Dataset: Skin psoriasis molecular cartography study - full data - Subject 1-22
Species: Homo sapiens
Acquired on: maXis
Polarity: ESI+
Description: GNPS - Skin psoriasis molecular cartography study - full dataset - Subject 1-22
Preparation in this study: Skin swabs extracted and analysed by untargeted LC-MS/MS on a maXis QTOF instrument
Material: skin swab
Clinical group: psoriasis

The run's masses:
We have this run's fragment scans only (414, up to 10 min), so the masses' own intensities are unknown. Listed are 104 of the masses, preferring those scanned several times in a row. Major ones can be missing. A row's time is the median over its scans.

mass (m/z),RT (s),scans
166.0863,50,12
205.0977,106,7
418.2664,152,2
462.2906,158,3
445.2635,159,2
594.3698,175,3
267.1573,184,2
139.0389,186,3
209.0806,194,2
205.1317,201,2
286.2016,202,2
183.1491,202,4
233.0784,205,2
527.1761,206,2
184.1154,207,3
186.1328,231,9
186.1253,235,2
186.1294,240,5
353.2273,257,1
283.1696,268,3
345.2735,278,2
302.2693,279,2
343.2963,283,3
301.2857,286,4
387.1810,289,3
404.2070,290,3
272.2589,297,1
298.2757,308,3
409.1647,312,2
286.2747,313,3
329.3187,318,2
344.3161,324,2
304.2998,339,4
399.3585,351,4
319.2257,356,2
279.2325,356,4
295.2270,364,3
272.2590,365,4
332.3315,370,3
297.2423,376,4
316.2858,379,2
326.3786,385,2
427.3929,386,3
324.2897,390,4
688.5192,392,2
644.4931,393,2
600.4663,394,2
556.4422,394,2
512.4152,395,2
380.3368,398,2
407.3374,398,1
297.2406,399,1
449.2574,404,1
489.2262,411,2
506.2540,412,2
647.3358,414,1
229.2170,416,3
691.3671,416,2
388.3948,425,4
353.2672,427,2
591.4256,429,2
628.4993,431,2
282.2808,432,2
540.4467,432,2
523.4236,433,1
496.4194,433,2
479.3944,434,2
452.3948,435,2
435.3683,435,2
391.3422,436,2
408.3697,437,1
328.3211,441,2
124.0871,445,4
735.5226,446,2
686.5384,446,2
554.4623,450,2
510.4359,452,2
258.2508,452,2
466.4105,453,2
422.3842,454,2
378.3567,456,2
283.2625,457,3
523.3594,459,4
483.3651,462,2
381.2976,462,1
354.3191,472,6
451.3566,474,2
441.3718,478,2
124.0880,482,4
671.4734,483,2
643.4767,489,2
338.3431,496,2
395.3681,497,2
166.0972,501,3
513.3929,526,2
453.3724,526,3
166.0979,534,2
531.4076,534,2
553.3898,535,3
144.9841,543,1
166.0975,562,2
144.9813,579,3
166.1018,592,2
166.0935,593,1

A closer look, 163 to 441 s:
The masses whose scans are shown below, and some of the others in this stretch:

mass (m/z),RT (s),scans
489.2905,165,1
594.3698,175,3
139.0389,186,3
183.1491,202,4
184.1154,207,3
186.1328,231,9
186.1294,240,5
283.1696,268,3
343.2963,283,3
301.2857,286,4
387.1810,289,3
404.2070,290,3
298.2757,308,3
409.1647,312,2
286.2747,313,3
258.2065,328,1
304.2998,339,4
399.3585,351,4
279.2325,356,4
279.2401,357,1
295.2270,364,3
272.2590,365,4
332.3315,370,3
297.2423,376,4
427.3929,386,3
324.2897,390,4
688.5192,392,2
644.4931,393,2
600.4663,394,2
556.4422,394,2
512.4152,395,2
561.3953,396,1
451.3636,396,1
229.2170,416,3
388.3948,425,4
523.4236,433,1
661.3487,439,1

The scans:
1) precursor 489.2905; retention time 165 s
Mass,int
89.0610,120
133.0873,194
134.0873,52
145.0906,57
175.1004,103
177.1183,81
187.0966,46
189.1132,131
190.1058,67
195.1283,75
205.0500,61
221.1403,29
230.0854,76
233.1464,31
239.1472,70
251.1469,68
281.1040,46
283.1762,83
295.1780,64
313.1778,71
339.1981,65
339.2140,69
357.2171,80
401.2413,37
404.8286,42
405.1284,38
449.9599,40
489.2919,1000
Ion formula probably C21H45O12+.

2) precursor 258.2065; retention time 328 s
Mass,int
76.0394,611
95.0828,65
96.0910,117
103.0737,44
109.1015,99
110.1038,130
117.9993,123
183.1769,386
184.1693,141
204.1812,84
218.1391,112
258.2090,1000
Fragments with one fitting formula: 109.1015 C8H13+, 76.0394 C2H6NO2+.

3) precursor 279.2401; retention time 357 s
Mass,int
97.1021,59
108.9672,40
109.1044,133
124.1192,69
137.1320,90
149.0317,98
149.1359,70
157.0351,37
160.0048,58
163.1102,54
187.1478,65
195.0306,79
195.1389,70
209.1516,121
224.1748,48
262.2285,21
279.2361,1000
Fragments with one fitting formula: 97.1021 C7H13+.

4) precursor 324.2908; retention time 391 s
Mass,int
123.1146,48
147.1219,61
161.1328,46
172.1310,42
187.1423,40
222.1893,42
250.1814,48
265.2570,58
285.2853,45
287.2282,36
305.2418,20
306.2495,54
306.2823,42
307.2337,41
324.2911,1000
Ion formula probably C20H38NO2+. A better scan would help confirm this.

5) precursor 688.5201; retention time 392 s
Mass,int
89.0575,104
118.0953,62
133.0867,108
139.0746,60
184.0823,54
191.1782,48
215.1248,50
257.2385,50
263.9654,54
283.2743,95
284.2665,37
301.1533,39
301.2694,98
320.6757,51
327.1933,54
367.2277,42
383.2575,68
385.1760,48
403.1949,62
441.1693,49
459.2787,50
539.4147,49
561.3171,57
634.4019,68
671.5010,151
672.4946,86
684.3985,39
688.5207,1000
Ion formula probably C34H74NO12+. A better scan would help confirm this.

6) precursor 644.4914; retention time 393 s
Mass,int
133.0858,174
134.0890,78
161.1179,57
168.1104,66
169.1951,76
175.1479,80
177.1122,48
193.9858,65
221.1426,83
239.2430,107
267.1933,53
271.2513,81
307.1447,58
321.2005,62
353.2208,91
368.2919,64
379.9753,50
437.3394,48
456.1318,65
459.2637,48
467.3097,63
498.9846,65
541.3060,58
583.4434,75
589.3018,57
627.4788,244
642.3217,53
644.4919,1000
Ion formula probably C32H70NO11+. A better scan would help confirm this.

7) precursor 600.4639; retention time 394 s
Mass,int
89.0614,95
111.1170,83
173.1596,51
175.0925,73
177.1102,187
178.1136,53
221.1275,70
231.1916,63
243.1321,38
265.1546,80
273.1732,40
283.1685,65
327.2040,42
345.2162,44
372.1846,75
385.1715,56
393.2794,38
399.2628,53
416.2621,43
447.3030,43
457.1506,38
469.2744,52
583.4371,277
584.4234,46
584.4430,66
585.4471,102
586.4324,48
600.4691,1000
The ion is C30H66NO10+. A better scan would help confirm this.

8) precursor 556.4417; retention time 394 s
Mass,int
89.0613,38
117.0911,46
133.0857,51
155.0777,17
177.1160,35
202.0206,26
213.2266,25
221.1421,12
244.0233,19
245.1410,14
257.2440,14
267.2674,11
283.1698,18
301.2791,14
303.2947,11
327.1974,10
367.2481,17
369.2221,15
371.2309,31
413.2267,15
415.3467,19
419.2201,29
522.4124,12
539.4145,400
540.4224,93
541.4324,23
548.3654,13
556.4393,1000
Likely formula C28H58O9 ([M+NH4]+, ion C28H62NO9+). A better scan would help confirm this.
Possible structures for C28H58O9 [M+NH4]+ (probability): 0.38 Octaethylene glycol monododecyl ether, CCCCCCCCCCCCOCCOCCOCCOCCOCCOCCOCCOCCO; 0.03 CCCCCCOCCOCCOCCOCCOCCOCCOCCOCCOCCCCCC; 0.59 something else
Annotated peaks: 556.4393 C28H62NO9+ precursor; 539.4145 C28H59O9+ (NH3 lost); 133.0857 C6H13O3+; 117.0911 C6H13O2+

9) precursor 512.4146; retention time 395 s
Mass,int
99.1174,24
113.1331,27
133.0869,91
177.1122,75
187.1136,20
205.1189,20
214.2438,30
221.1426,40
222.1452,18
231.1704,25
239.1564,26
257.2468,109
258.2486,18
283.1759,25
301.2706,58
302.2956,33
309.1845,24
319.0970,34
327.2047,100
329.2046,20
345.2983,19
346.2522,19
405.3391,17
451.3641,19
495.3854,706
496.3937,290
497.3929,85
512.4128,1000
Tentatively Dodecylheptaglycol, CCCCCCCCCCCCOCCOCCOCCOCCOCCOCCOCCO or a related isomer (C26H54O8, [M+NH4]+).
Annotated peaks: 512.4128 C26H58NO8+ precursor; 495.3854 C26H55O8+ (NH3 lost); 257.2468 C16H33O2+; 177.1122 C8H17O4+; 133.0869 C6H13O3+

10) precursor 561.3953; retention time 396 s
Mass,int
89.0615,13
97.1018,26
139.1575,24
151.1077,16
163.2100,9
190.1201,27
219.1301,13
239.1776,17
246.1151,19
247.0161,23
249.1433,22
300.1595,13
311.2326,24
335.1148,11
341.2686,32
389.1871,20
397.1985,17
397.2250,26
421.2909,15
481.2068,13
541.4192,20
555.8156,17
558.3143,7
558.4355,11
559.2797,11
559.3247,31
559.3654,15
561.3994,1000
Comes out with scan 8, and the two masses fit one molecule, C28H58O9, as [M+NH4]+ there and [M+Na]+ here. That would make the ion C28H58NaO9+.

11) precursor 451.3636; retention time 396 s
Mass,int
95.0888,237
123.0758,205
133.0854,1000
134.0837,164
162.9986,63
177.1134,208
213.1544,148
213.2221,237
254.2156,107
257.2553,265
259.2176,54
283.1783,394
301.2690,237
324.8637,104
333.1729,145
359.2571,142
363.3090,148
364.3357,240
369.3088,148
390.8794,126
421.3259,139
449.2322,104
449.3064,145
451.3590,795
Likely formula C24H50O7 ([M+H]+, ion C24H51O7+).

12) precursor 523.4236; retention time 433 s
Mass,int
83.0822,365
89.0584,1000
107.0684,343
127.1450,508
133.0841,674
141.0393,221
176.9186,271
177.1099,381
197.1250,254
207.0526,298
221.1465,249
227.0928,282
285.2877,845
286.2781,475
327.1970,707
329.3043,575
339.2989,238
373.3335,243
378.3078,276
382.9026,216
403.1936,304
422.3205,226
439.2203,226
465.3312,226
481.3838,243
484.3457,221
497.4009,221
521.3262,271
Ion formula probably C28H59O8+. A better scan would help confirm this. Some main peaks are unassigned, so the spectrum may be mixed.

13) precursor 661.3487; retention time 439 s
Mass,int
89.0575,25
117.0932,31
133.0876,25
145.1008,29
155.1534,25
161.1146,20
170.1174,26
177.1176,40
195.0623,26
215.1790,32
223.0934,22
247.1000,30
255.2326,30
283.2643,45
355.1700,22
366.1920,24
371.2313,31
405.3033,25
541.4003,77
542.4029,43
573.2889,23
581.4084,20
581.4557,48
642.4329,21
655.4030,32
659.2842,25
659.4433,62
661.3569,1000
Fragments with one fitting formula: 155.1534 C9H19N2+, 145.1008 C11H13+.

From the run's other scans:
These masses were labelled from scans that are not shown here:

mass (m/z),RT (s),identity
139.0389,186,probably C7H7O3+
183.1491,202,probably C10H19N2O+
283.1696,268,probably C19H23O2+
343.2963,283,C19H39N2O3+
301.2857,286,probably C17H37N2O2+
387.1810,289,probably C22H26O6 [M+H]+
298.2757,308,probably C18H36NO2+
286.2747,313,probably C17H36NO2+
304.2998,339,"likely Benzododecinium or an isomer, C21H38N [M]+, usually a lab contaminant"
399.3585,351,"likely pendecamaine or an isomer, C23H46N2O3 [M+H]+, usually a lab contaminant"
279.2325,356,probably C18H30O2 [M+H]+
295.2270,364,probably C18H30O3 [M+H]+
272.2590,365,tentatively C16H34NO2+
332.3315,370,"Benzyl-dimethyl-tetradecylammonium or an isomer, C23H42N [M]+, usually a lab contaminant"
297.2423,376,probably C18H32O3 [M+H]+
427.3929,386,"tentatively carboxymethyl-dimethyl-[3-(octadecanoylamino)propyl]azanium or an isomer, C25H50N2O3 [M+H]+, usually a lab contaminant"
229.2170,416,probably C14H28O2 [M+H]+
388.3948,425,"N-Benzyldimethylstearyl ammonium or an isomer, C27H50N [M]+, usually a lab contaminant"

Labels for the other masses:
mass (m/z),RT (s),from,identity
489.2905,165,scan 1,tentatively C21H45O12+
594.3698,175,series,"probably an ethoxylated polymer, one of a series 44.026 Da apart in neutral mass"
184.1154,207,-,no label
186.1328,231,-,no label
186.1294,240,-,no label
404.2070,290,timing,probably [M+NH4]+ of the molecule that gives 387.1810 (C22H26O6)
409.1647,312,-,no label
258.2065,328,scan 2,no label
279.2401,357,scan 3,no label
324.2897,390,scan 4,tentatively C20H38NO2+
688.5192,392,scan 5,"tentatively C34H74NO12+, in a PEG-type series, so probably a contaminant"
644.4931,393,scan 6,"tentatively C32H70NO11+, in a PEG-type series, so probably a contaminant"
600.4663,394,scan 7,"probably C30H66NO10+, in a PEG-type series, so probably a contaminant"
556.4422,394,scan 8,"probably C28H58O9 [M+NH4]+, in a PEG-type series, so probably a contaminant"
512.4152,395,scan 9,"tentatively Dodecylheptaglycol or an isomer, C26H54O8 [M+NH4]+, usually a lab contaminant"
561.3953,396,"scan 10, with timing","probably [M+Na]+ of the molecule that gives 556.4422 (C28H58O9), in a PEG-type series, so probably a contaminant"
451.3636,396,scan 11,probably C24H50O7 [M+H]+
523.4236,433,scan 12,tentatively C28H59O8+ (the spectrum may be mixed)
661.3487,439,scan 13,no label

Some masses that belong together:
- At 289 s, 2 masses probably come from one molecule, C22H26O6: 387.1810 [M+H]+ and 404.2070 [M+NH4]+.
- At 394 s, 2 masses probably come from one molecule, C28H58O9, in a PEG-type series, so probably a contaminant: 556.4422 [M+NH4]+ and 561.3953 [M+Na]+.